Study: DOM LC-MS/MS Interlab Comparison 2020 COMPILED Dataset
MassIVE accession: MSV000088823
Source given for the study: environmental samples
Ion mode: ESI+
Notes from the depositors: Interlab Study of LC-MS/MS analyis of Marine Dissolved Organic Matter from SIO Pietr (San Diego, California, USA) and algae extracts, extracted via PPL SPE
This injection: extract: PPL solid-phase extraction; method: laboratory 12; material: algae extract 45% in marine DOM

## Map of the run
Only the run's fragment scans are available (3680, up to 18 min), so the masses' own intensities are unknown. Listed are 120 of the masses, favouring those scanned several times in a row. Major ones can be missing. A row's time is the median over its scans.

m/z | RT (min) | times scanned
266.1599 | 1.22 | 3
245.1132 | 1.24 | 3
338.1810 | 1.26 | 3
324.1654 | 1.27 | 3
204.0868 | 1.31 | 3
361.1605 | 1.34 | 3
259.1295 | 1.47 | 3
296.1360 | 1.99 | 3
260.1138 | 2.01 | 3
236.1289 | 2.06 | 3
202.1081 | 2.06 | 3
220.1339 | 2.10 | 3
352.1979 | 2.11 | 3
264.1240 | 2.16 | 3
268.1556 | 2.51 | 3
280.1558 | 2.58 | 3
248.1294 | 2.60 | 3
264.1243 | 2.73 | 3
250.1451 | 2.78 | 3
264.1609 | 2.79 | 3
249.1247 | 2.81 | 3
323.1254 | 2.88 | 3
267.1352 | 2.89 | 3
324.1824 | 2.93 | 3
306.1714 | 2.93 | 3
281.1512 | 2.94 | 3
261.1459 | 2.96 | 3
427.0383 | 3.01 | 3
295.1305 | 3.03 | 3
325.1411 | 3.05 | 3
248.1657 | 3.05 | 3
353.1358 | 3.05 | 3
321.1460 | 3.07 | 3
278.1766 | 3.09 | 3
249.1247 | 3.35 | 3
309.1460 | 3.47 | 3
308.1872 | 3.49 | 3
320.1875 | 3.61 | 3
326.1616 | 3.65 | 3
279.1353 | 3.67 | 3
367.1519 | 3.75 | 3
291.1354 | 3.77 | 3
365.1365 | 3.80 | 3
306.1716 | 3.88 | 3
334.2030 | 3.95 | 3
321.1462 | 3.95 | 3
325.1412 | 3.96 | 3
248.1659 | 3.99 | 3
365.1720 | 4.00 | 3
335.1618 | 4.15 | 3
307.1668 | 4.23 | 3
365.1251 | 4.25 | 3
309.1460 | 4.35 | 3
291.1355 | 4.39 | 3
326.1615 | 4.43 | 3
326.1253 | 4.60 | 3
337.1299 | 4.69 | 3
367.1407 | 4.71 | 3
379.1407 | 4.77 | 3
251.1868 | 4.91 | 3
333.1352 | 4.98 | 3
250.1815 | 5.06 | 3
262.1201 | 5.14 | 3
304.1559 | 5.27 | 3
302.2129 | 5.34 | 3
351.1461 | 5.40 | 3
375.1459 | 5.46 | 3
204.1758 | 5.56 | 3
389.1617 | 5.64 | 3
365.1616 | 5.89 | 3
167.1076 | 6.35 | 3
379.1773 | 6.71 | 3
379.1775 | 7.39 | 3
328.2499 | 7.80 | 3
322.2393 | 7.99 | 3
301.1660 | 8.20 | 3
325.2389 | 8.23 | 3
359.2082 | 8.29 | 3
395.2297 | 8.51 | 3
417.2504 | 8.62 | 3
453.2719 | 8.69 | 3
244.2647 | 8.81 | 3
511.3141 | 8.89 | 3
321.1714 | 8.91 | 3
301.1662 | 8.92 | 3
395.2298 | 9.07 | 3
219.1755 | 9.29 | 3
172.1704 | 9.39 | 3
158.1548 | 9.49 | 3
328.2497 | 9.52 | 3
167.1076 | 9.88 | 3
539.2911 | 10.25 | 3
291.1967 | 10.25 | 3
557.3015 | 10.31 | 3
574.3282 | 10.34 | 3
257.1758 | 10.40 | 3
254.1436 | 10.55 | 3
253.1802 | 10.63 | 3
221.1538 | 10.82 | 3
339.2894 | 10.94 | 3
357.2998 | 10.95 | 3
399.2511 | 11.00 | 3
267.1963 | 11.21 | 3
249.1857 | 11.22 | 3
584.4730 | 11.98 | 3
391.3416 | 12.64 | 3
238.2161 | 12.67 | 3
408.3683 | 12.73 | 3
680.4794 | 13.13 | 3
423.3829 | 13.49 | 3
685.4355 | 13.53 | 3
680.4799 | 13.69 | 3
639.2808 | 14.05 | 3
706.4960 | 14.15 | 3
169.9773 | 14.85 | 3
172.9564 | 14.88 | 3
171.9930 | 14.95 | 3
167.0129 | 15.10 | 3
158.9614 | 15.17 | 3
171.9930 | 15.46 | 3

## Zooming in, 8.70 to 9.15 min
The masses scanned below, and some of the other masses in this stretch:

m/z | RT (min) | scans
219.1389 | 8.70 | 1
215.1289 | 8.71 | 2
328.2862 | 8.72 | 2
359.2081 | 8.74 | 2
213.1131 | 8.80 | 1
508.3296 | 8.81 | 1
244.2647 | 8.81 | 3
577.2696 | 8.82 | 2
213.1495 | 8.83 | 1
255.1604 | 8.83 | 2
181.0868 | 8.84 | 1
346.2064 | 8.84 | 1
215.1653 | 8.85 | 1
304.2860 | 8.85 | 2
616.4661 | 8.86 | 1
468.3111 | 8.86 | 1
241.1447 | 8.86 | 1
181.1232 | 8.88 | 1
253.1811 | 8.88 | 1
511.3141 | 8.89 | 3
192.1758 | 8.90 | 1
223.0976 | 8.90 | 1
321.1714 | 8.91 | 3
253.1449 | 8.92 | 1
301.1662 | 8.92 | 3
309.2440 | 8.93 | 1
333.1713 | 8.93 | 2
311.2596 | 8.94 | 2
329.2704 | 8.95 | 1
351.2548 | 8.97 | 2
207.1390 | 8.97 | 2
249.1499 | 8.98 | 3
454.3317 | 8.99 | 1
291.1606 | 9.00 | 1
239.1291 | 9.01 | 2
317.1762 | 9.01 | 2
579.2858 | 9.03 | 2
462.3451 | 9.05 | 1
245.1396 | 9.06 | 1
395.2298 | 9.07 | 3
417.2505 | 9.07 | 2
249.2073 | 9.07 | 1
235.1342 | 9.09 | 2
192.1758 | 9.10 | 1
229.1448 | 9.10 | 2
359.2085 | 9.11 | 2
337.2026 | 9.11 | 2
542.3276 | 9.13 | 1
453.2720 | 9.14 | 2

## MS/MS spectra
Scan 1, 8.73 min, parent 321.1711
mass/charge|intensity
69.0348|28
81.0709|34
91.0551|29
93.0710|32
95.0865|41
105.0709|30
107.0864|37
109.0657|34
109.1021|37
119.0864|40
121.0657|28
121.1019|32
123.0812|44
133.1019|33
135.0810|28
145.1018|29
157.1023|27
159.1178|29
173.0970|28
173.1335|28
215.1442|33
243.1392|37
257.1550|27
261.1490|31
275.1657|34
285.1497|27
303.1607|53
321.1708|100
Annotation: Ion formula C18H25O5+; adduct and structure open.
Peak assignments: 69.0348 C4H5O+ | 81.0709 C6H9+ | 91.0551 C7H7+ | 93.0710 C7H9+ | 95.0865 C7H11+ | 105.0709 C8H9+ | 107.0864 C8H11+ | 109.0657 C7H9O+ | 109.1021 C8H13+ | 119.0864 C9H11+ | 121.0657 C8H9O+ | 145.1018 C11H13+ | 157.1023 C12H13+ | 159.1178 C12H15+ | 173.0970 C12H13O+ | 173.1335 C13H17+ | 215.1442 C15H19O+ | 243.1392 C16H19O2+ (loss of C2H6O3) | 257.1550 C17H21O2+ (loss of CH2O2 + H2O) | 261.1490 C16H21O3+ (loss of C2H4O2) | 275.1657 C17H23O3+ (loss of CH2O2) | 285.1497 C18H21O3+ (loss of 2 H2O) | 303.1607 C18H23O4+ (loss of H2O) | 321.1708 C18H25O5+ precursor

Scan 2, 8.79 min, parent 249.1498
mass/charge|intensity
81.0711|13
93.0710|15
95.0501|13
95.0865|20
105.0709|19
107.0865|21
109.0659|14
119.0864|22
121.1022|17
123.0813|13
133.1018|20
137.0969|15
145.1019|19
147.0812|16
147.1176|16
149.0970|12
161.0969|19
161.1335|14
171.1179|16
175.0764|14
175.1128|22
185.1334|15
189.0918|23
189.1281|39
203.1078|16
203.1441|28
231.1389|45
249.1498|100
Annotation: Ion formula C15H21O3+; adduct and structure open. Class: Prenol lipids.
Peak assignments: 81.0711 C6H9+ | 93.0710 C7H9+ | 95.0501 C6H7O+ | 95.0865 C7H11+ | 105.0709 C8H9+ | 107.0865 C8H11+ | 109.0659 C7H9O+ | 119.0864 C9H11+ | 137.0969 C9H13O+ | 145.1019 C11H13+ | 147.0812 C10H11O+ | 147.1176 C11H15+ | 149.0970 C10H13O+ | 161.0969 C11H13O+ (loss of C4H8O2) | 161.1335 C12H17+ (loss of C3H4O3) | 171.1179 C13H15+ (loss of C2H6O3) | 175.0764 C11H11O2+ (loss of C4H10O) | 175.1128 C12H15O+ (loss of C3H6O2) | 185.1334 C14H17+ (loss of CH2O2 + H2O) | 189.0918 C12H13O2+ (loss of C3H8O) | 189.1281 C13H17O+ (loss of C2H4O2) | 203.1078 C13H15O2+ (loss of C2H6O) | 203.1441 C14H19O+ (loss of CH2O2) | 231.1389 C15H19O2+ (loss of H2O) | 249.1498 C15H21O3+ precursor

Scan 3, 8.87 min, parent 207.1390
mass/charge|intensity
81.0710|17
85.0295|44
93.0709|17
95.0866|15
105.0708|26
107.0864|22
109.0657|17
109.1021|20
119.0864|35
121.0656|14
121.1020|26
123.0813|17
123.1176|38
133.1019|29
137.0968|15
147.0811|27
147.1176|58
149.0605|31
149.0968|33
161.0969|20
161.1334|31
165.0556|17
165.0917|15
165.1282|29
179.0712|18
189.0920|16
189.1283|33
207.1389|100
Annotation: Ion formula C13H19O2+; adduct and structure open.
Peak assignments: 81.0710 C6H9+ | 85.0295 C4H5O2+ | 93.0709 C7H9+ | 95.0866 C7H11+ | 105.0708 C8H9+ | 107.0864 C8H11+ | 109.0657 C7H9O+ (loss of C6H10O) | 109.1021 C8H13+ (loss of C5H6O2) | 119.0864 C9H11+ (loss of C4H8O2) | 121.0656 C8H9O+ (loss of C5H10O) | 123.1176 C9H15+ (loss of C4H4O2) | 137.0968 C9H13O+ (loss of C4H6O) | 147.0811 C10H11O+ (loss of C3H8O) | 147.1176 C11H15+ (loss of C2H4O2) | 149.0605 C9H9O2+ (loss of C4H10) | 149.0968 C10H13O+ (loss of C3H6O) | 161.0969 C11H13O+ (loss of C2H6O) | 161.1334 C12H17+ (loss of CH2O2) | 165.0917 C10H13O2+ (loss of C3H6) | 165.1282 C11H17O+ (loss of C2H2O) | 189.1283 C13H17O+ (loss of H2O) | 207.1389 C13H19O2+ precursor

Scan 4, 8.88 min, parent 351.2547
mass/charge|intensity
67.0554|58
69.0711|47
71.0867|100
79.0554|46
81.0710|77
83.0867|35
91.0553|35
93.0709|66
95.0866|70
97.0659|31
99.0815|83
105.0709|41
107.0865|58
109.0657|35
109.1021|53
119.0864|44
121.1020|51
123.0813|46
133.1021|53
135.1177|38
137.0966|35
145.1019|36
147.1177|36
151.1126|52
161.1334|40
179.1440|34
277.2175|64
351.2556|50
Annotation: Ion formula C21H35O4+; adduct and structure open.
Peak assignments: 67.0554 C5H7+ | 69.0711 C5H9+ | 71.0867 C5H11+ | 79.0554 C6H7+ | 81.0710 C6H9+ | 83.0867 C6H11+ | 91.0553 C7H7+ | 93.0709 C7H9+ | 95.0866 C7H11+ | 97.0659 C6H9O+ | 99.0815 C6H11O+ | 105.0709 C8H9+ | 107.0865 C8H11+ | 109.0657 C7H9O+ | 109.1021 C8H13+ | 119.0864 C9H11+ | 135.1177 C10H15+ | 137.0966 C9H13O+ | 145.1019 C11H13+ | 147.1177 C11H15+ | 151.1126 C10H15O+ | 161.1334 C12H17+ | 179.1440 C12H19O+ | 277.2175 C18H29O2+ (loss of C3H6O2) | 351.2556 C21H35O4+ precursor

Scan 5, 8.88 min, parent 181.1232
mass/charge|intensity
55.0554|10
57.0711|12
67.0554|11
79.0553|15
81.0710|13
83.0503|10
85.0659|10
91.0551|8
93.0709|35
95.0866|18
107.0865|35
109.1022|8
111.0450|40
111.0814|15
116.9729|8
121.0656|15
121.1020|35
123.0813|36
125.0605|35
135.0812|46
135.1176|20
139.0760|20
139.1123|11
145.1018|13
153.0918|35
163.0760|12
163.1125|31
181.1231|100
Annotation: Ion formula C11H17O2+; adduct and structure open.
Peak assignments: 55.0554 C4H7+ | 57.0711 C4H9+ | 67.0554 C5H7+ | 79.0553 C6H7+ | 81.0710 C6H9+ | 83.0503 C5H7O+ (loss of C6H10O) | 85.0659 C5H9O+ (loss of C6H8O) | 91.0551 C7H7+ (loss of C4H10O2) | 93.0709 C7H9+ (loss of C4H8O2) | 95.0866 C7H11+ (loss of C4H6O2) | 107.0865 C8H11+ (loss of C3H6O2) | 109.1022 C8H13+ (loss of C3H4O2) | 111.0450 C6H7O2+ (loss of C5H10) | 111.0814 C7H11O+ (loss of C4H6O) | 121.0656 C8H9O+ (loss of C3H8O) | 125.0605 C7H9O2+ (loss of C4H8) | 135.1176 C10H15+ (loss of CH2O2) | 139.0760 C8H11O2+ (loss of C3H6) | 139.1123 C9H15O+ (loss of C2H2O) | 145.1018 C11H13+ (loss of 2 H2O) | 153.0918 C9H13O2+ (loss of C2H4) | 163.1125 C11H15O+ (loss of H2O) | 181.1231 C11H17O2+ precursor

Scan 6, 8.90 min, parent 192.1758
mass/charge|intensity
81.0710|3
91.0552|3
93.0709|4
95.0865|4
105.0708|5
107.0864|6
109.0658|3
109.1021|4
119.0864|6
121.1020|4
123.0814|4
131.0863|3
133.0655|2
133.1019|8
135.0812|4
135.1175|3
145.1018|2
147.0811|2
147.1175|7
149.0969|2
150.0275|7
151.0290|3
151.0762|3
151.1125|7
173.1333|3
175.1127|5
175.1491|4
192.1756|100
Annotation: Ion formula C13H22N+; adduct and structure open.
Peak assignments: 81.0710 C6H9+ | 91.0552 C7H7+ | 93.0709 C7H9+ (loss of C6H13N) | 95.0865 C7H11+ (loss of C6H11N) | 105.0708 C8H9+ (loss of C5H13N) | 107.0864 C8H11+ (loss of C5H11N) | 109.1021 C8H13+ (loss of C5H9N) | 119.0864 C9H11+ (loss of C4H11N) | 135.1175 C10H15+ (loss of C3H7N) | 147.1175 C11H15+ (loss of C2H7N) | 175.1491 C13H19+ (loss of NH3) | 192.1756 C13H22N+ precursor

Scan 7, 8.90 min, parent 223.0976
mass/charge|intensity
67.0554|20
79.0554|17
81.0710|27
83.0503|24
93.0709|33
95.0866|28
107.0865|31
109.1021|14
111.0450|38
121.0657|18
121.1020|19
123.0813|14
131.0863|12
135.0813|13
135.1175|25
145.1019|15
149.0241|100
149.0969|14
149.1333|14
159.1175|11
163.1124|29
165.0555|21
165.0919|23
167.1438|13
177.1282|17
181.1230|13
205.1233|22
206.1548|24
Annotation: C12H15O4+; most likely C12H14O4 as [M+H]+. No structure assigned.
Structure candidates for C12H14O4 [M+H]+, most likely first: 12% Monobutyl phthalate, CCCCOC(=O)c1ccccc1C(=O)O | 4% Diethyl phthalate, CCOC(=O)c1ccccc1C(=O)OCC | 84% none of these
Peak assignments: 67.0554 C5H7+ | 79.0554 C6H7+ | 81.0710 C6H9+ | 83.0503 C5H7O+ | 93.0709 C7H9+ | 95.0866 C7H11+ | 107.0865 C8H11+ | 109.1021 C8H13+ | 111.0450 C6H7O2+ | 121.0657 C8H9O+ | 131.0863 C10H11+ (loss of C2H4O4) | 135.1175 C10H15+ (loss of C2O4) | 145.1019 C11H13+ (loss of CH2O4) | 149.0241 C8H5O3+ (loss of C4H10O) | 149.0969 C10H13O+ (loss of C2H2O3) | 165.0555 C9H9O3+ (loss of C3H6O) | 165.0919 C10H13O2+ (loss of C2H2O2)

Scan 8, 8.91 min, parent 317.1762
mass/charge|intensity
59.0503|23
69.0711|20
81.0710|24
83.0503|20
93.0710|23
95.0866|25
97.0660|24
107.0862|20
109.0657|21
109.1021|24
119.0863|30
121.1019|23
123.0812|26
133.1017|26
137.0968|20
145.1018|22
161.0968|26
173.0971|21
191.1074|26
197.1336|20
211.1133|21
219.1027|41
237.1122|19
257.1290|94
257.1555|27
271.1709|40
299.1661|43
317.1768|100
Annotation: C19H25O4+; most likely C19H24O4 as [M+H]+. No structure assigned.
Peak assignments: 59.0503 C3H7O+ | 69.0711 C5H9+ | 81.0710 C6H9+ | 83.0503 C5H7O+ | 93.0710 C7H9+ | 95.0866 C7H11+ | 97.0660 C6H9O+ | 107.0862 C8H11+ | 109.0657 C7H9O+ | 109.1021 C8H13+ | 119.0863 C9H11+ | 137.0968 C9H13O+ | 145.1018 C11H13+ | 161.0968 C11H13O+ | 173.0971 C12H13O+ | 191.1074 C12H15O2+ | 197.1336 C15H17+ | 211.1133 C15H15O+ | 219.1027 C13H15O3+ (loss of C6H10O) | 237.1122 C13H17O4+ (loss of C6H8) | 257.1555 C17H21O2+ (loss of C2H4O2) | 271.1709 C18H23O2+ (loss of CH2O2) | 299.1661 C19H23O3+ (loss of H2O) | 317.1768 C19H25O4+ precursor

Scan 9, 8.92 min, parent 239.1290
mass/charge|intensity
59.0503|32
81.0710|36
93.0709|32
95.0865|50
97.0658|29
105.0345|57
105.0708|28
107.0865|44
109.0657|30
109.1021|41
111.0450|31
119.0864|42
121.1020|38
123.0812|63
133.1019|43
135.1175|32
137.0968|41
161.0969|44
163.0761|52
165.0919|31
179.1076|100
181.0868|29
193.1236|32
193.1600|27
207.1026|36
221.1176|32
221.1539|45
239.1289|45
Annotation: C13H19O4+; most likely C13H18O4 as [M+H]+. No structure assigned.
Peak assignments: 59.0503 C3H7O+ | 81.0710 C6H9+ | 93.0709 C7H9+ | 95.0865 C7H11+ | 97.0658 C6H9O+ | 105.0345 C7H5O+ | 105.0708 C8H9+ | 107.0865 C8H11+ | 109.0657 C7H9O+ | 109.1021 C8H13+ | 111.0450 C6H7O2+ | 119.0864 C9H11+ | 135.1175 C10H15+ | 137.0968 C9H13O+ | 161.0969 C11H13O+ (loss of C2H6O3) | 163.0761 C10H11O2+ (loss of C3H8O2) | 165.0919 C10H13O2+ (loss of C3H6O2) | 179.1076 C11H15O2+ (loss of C2H4O2) | 181.0868 C10H13O3+ (loss of C3H6O) | 193.1236 C12H17O2+ (loss of CH2O2) | 207.1026 C12H15O3+ (loss of CH4O) | 221.1176 C13H17O3+ (loss of H2O) | 239.1289 C13H19O4+ precursor

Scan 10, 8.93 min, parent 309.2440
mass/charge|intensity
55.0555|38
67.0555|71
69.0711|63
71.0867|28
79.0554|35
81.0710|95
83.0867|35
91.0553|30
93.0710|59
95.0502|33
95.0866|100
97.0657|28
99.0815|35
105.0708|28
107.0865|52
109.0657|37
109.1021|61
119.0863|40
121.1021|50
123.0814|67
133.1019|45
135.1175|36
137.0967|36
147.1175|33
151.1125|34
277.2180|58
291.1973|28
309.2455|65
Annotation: Ion formula C19H33O3+; adduct and structure open.
Peak assignments: 55.0555 C4H7+ | 67.0555 C5H7+ | 69.0711 C5H9+ | 71.0867 C5H11+ | 79.0554 C6H7+ | 81.0710 C6H9+ | 83.0867 C6H11+ | 91.0553 C7H7+ | 93.0710 C7H9+ | 95.0502 C6H7O+ | 95.0866 C7H11+ | 97.0657 C6H9O+ | 99.0815 C6H11O+ | 105.0708 C8H9+ | 107.0865 C8H11+ | 109.0657 C7H9O+ | 109.1021 C8H13+ | 119.0863 C9H11+ | 135.1175 C10H15+ | 137.0967 C9H13O+ | 147.1175 C11H15+ | 151.1125 C10H15O+ | 277.2180 C18H29O2+ (loss of CH4O) | 309.2455 C19H33O3+ precursor

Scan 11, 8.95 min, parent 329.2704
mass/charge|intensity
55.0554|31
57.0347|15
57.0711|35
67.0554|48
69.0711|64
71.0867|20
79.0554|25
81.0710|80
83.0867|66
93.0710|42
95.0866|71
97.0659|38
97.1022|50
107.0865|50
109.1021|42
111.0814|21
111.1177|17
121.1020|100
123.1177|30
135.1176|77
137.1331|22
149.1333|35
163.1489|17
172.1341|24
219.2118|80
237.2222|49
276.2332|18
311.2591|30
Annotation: Ion formula C19H37O4+; adduct and structure open.
Peak assignments: 55.0554 C4H7+ | 57.0347 C3H5O+ | 57.0711 C4H9+ | 67.0554 C5H7+ | 69.0711 C5H9+ | 71.0867 C5H11+ | 79.0554 C6H7+ | 81.0710 C6H9+ | 83.0867 C6H11+ | 93.0710 C7H9+ | 95.0866 C7H11+ | 97.0659 C6H9O+ | 97.1022 C7H13+ | 107.0865 C8H11+ | 109.1021 C8H13+ | 111.0814 C7H11O+ | 111.1177 C8H15+ | 123.1177 C9H15+ | 135.1176 C10H15+ | 137.1331 C10H17+ | 149.1333 C11H17+ | 163.1489 C12H19+ | 219.2118 C16H27+ | 237.2222 C16H29O+ (loss of C3H8O3) | 311.2591 C19H35O3+ (loss of H2O)

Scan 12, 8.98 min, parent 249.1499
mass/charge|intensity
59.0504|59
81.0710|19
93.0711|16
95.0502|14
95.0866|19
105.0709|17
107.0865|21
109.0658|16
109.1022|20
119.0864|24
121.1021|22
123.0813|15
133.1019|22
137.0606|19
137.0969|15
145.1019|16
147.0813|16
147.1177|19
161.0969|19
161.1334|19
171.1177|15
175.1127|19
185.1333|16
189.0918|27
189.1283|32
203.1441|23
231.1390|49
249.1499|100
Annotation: Ion formula C15H21O3+; adduct and structure open.
Peak assignments: 59.0504 C3H7O+ | 81.0710 C6H9+ | 93.0711 C7H9+ | 95.0502 C6H7O+ | 95.0866 C7H11+ | 105.0709 C8H9+ | 107.0865 C8H11+ | 109.0658 C7H9O+ | 109.1022 C8H13+ | 119.0864 C9H11+ | 137.0606 C8H9O2+ | 137.0969 C9H13O+ | 145.1019 C11H13+ | 147.0813 C10H11O+ | 147.1177 C11H15+ | 161.0969 C11H13O+ (loss of C4H8O2) | 161.1334 C12H17+ (loss of C3H4O3) | 171.1177 C13H15+ (loss of C2H6O3) | 175.1127 C12H15O+ (loss of C3H6O2) | 185.1333 C14H17+ (loss of CH2O2 + H2O) | 189.0918 C12H13O2+ (loss of C3H8O) | 189.1283 C13H17O+ (loss of C2H4O2) | 203.1441 C14H19O+ (loss of CH2O2) | 231.1390 C15H19O2+ (loss of H2O) | 249.1499 C15H21O3+ precursor

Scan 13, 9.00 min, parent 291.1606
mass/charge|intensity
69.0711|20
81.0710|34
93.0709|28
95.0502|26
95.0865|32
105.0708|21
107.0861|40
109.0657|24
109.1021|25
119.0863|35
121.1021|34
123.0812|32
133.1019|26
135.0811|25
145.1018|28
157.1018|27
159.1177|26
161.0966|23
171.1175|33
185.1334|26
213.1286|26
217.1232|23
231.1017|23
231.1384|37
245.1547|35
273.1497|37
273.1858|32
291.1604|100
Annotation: Ion formula C17H23O4+; adduct and structure open.
Peak assignments: 69.0711 C5H9+ | 81.0710 C6H9+ | 93.0709 C7H9+ | 95.0502 C6H7O+ | 95.0865 C7H11+ | 105.0708 C8H9+ | 107.0861 C8H11+ | 109.0657 C7H9O+ | 109.1021 C8H13+ | 119.0863 C9H11+ | 145.1018 C11H13+ | 157.1018 C12H13+ | 159.1177 C12H15+ | 161.0966 C11H13O+ | 171.1175 C13H15+ | 185.1334 C14H17+ | 213.1286 C15H17O+ (loss of C2H6O3) | 217.1232 C14H17O2+ (loss of C3H6O2) | 231.1017 C14H15O3+ (loss of C3H8O) | 231.1384 C15H19O2+ (loss of C2H4O2) | 245.1547 C16H21O2+ (loss of CH2O2) | 273.1497 C17H21O3+ (loss of H2O) | 291.1604 C17H23O4+ precursor

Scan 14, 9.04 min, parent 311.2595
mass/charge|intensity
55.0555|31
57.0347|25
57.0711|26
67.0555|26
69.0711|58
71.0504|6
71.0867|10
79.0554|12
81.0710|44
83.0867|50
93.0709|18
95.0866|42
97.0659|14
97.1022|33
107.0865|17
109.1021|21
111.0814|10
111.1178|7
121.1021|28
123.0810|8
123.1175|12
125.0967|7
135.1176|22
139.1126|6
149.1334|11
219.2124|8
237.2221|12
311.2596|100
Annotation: Ion formula C19H35O3+; adduct and structure open. Class: Glycerolipids.
Peak assignments: 55.0555 C4H7+ | 57.0347 C3H5O+ | 57.0711 C4H9+ | 67.0555 C5H7+ | 69.0711 C5H9+ | 71.0504 C4H7O+ | 71.0867 C5H11+ | 79.0554 C6H7+ | 81.0710 C6H9+ | 83.0867 C6H11+ | 93.0709 C7H9+ | 95.0866 C7H11+ | 97.0659 C6H9O+ | 97.1022 C7H13+ | 107.0865 C8H11+ | 109.1021 C8H13+ | 111.0814 C7H11O+ | 111.1178 C8H15+ | 123.1175 C9H15+ | 125.0967 C8H13O+ | 135.1176 C10H15+ | 139.1126 C9H15O+ | 149.1334 C11H17+ | 219.2124 C16H27+ (loss of C3H8O3) | 237.2221 C16H29O+ (loss of C3H6O2) | 311.2596 C19H35O3+ precursor

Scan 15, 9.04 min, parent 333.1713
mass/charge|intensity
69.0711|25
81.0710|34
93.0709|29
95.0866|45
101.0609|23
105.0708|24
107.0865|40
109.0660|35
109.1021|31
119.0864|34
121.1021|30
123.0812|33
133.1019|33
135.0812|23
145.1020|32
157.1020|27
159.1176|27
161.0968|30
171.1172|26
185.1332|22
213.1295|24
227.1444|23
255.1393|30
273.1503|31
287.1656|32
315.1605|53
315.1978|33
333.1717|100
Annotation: Ion formula C19H25O5+; adduct and structure open.
Peak assignments: 69.0711 C5H9+ | 81.0710 C6H9+ | 93.0709 C7H9+ | 95.0866 C7H11+ | 101.0609 C5H9O2+ | 105.0708 C8H9+ | 107.0865 C8H11+ | 109.0660 C7H9O+ | 109.1021 C8H13+ | 119.0864 C9H11+ | 145.1020 C11H13+ | 157.1020 C12H13+ | 159.1176 C12H15+ | 161.0968 C11H13O+ | 171.1172 C13H15+ | 185.1332 C14H17+ | 213.1295 C15H17O+ | 227.1444 C16H19O+ | 255.1393 C17H19O2+ (loss of C2H6O3) | 273.1503 C17H21O3+ (loss of C2H4O2) | 287.1656 C18H23O3+ (loss of CH2O2) | 315.1605 C19H23O4+ (loss of H2O) | 333.1717 C19H25O5+ precursor

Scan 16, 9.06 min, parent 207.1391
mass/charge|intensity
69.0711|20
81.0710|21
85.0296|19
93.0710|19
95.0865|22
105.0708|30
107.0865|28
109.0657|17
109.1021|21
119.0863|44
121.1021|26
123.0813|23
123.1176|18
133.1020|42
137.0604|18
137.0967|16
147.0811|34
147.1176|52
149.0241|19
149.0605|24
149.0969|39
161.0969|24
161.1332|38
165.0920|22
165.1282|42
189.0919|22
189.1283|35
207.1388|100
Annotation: Ion formula C13H19O2+; adduct and structure open.
Peak assignments: 69.0711 C5H9+ | 81.0710 C6H9+ | 85.0296 C4H5O2+ | 93.0710 C7H9+ | 95.0865 C7H11+ | 105.0708 C8H9+ | 107.0865 C8H11+ | 109.0657 C7H9O+ (loss of C6H10O) | 109.1021 C8H13+ (loss of C5H6O2) | 119.0863 C9H11+ (loss of C4H8O2) | 123.1176 C9H15+ (loss of C4H4O2) | 137.0604 C8H9O2+ (loss of C5H10) | 137.0967 C9H13O+ (loss of C4H6O) | 147.0811 C10H11O+ (loss of C3H8O) | 147.1176 C11H15+ (loss of C2H4O2) | 149.0605 C9H9O2+ (loss of C4H10) | 149.0969 C10H13O+ (loss of C3H6O) | 161.0969 C11H13O+ (loss of C2H6O) | 161.1332 C12H17+ (loss of CH2O2) | 165.0920 C10H13O2+ (loss of C3H6) | 165.1282 C11H17O+ (loss of C2H2O) | 189.1283 C13H17O+ (loss of H2O) | 207.1388 C13H19O2+ precursor

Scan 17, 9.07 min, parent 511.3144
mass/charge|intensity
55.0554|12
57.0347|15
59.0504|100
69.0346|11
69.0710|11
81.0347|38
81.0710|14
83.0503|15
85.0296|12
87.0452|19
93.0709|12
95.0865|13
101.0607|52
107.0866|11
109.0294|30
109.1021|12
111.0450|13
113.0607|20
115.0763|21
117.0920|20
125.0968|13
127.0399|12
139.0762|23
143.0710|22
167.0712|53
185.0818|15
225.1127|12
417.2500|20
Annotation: Tentative composition C24H47O11+.
Peak assignments: 55.0554 C4H7+ | 57.0347 C3H5O+ | 59.0504 C3H7O+ | 69.0346 C4H5O+ | 69.0710 C5H9+ | 81.0347 C5H5O+ | 81.0710 C6H9+ | 83.0503 C5H7O+ | 85.0296 C4H5O2+ | 87.0452 C4H7O2+ | 93.0709 C7H9+ | 95.0865 C7H11+ | 101.0607 C5H9O2+ | 107.0866 C8H11+ | 109.0294 C6H5O2+ | 109.1021 C8H13+ | 111.0450 C6H7O2+ | 113.0607 C6H9O2+ | 115.0763 C6H11O2+ | 117.0920 C6H13O2+ | 125.0968 C8H13O+ | 127.0399 C6H7O3+ | 139.0762 C8H11O2+ | 143.0710 C7H11O3+ | 167.0712 C9H11O3+ | 185.0818 C9H13O4+ | 225.1127 C12H17O4+ | 417.2500 C21H37O8+

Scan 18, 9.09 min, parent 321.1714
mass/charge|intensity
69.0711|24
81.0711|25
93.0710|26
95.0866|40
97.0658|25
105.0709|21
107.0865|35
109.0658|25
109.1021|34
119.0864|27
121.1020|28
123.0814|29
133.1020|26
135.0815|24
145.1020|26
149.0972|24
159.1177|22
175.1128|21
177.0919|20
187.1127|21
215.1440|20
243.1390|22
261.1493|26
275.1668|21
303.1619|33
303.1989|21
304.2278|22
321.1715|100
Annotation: Ion formula C18H25O5+; adduct and structure open.
Peak assignments: 69.0711 C5H9+ | 81.0711 C6H9+ | 93.0710 C7H9+ | 95.0866 C7H11+ | 97.0658 C6H9O+ | 105.0709 C8H9+ | 107.0865 C8H11+ | 109.0658 C7H9O+ | 109.1021 C8H13+ | 119.0864 C9H11+ | 145.1020 C11H13+ | 149.0972 C10H13O+ | 159.1177 C12H15+ | 175.1128 C12H15O+ | 177.0919 C11H13O2+ | 187.1127 C13H15O+ | 215.1440 C15H19O+ | 243.1390 C16H19O2+ (loss of C2H6O3) | 261.1493 C16H21O3+ (loss of C2H4O2) | 275.1668 C17H23O3+ (loss of CH2O2) | 303.1619 C18H23O4+ (loss of H2O) | 321.1715 C18H25O5+ precursor

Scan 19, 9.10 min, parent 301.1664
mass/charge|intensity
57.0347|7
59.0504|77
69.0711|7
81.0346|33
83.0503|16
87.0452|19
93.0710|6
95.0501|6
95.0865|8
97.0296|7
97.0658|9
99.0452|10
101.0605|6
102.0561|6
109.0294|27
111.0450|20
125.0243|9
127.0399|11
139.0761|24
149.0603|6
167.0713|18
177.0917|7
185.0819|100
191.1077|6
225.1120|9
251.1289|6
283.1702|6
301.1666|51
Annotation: C15H25O6+; most likely C15H24O6 as [M+H]+. No structure assigned.
Structure candidates for C15H24O6 [M+H]+, most likely first: 14% CC1(C)OC2C3OC(C)(C)OC3C3OC(C)(C)OC3C2O1 | 4% C=CCOCC1OC2OC(C)(C)OC2C2OC(C)(C)OC12 | 82% none of these
Peak assignments: 57.0347 C3H5O+ | 59.0504 C3H7O+ | 69.0711 C5H9+ | 81.0346 C5H5O+ | 83.0503 C5H7O+ | 87.0452 C4H7O2+ | 93.0710 C7H9+ | 95.0501 C6H7O+ | 95.0865 C7H11+ | 97.0296 C5H5O2+ | 97.0658 C6H9O+ | 99.0452 C5H7O2+ | 101.0605 C5H9O2+ | 109.0294 C6H5O2+ | 111.0450 C6H7O2+ | 125.0243 C6H5O3+ | 127.0399 C6H7O3+ | 139.0761 C8H11O2+ | 149.0603 C9H9O2+ | 167.0713 C9H11O3+ | 185.0819 C9H13O4+ | 191.1077 C12H15O2+ | 251.1289 C14H19O4+ | 301.1666 C15H25O6+ precursor

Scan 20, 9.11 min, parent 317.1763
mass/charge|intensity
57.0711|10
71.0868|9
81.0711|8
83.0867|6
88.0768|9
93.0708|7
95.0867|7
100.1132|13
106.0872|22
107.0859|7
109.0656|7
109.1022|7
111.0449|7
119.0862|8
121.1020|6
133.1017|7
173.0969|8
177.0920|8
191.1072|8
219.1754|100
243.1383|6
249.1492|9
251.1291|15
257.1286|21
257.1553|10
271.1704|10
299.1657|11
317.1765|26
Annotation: C19H25O4+; most likely C19H24O4 as [M+H]+. No structure assigned.
Peak assignments: 57.0711 C4H9+ | 71.0868 C5H11+ | 81.0711 C6H9+ | 83.0867 C6H11+ | 93.0708 C7H9+ | 95.0867 C7H11+ | 107.0859 C8H11+ | 109.0656 C7H9O+ | 109.1022 C8H13+ | 111.0449 C6H7O2+ | 119.0862 C9H11+ | 173.0969 C12H13O+ | 177.0920 C11H13O2+ | 191.1072 C12H15O2+ | 219.1754 C15H23O+ (loss of C4H2O3) | 243.1383 C16H19O2+ (loss of C3H6O2) | 249.1492 C15H21O3+ (loss of C4H4O) | 251.1291 C14H19O4+ (loss of C5H6) | 257.1553 C17H21O2+ (loss of C2H4O2) | 271.1704 C18H23O2+ (loss of CH2O2) | 299.1657 C19H23O3+ (loss of H2O) | 317.1765 C19H25O4+ precursor

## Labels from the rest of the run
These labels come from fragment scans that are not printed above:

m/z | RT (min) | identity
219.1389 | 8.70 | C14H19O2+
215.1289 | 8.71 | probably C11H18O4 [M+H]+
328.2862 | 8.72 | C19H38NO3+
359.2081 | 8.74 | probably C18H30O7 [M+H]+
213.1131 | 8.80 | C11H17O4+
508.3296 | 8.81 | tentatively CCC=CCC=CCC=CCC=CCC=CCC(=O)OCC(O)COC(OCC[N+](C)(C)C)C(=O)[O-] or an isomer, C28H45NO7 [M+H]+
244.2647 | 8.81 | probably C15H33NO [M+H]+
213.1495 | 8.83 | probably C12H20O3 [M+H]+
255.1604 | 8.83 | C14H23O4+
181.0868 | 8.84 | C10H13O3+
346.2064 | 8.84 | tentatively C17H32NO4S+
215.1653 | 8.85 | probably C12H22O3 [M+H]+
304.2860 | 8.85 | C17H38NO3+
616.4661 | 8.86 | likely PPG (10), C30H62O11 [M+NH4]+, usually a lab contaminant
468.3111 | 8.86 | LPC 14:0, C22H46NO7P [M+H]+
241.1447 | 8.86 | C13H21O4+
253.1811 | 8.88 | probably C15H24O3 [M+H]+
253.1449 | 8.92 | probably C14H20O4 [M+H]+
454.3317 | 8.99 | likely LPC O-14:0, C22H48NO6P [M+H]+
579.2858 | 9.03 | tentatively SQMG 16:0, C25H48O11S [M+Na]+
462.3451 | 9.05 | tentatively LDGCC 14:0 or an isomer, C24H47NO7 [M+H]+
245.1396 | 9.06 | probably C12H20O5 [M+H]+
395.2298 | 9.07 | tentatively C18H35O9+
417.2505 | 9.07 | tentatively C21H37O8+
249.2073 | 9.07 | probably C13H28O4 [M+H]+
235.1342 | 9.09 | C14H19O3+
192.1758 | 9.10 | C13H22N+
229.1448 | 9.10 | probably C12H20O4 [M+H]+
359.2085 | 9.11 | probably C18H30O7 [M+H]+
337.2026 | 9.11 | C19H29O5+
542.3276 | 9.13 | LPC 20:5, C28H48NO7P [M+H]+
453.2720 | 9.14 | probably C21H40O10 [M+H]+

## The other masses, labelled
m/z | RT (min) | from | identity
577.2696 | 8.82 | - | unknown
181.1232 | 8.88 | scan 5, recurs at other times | C11H17O2+ (perhaps background, or a peak's tail)
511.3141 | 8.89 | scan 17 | tentatively C24H47O11+
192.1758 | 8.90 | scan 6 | C13H22N+
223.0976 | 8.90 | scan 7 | probably C12H14O4 [M+H]+
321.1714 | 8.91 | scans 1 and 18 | C18H25O5+
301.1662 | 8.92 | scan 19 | probably C15H24O6 [M+H]+
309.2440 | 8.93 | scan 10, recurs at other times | C19H33O3+ (perhaps background, or a peak's tail)
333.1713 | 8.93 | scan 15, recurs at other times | C19H25O5+ (perhaps background, or a peak's tail)
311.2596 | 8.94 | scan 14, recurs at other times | C19H35O3+ (perhaps background, or a peak's tail)
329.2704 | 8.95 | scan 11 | C19H37O4+
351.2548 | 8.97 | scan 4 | C21H35O4+
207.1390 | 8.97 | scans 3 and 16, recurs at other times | C13H19O2+ (perhaps background, or a peak's tail)
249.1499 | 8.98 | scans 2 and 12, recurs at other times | C15H21O3+ (perhaps background, or a peak's tail)
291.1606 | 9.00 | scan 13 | C17H23O4+
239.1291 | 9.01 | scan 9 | probably C13H18O4 [M+H]+
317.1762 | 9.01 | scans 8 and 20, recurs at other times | probably C19H24O4 [M+H]+ (perhaps background, or a peak's tail)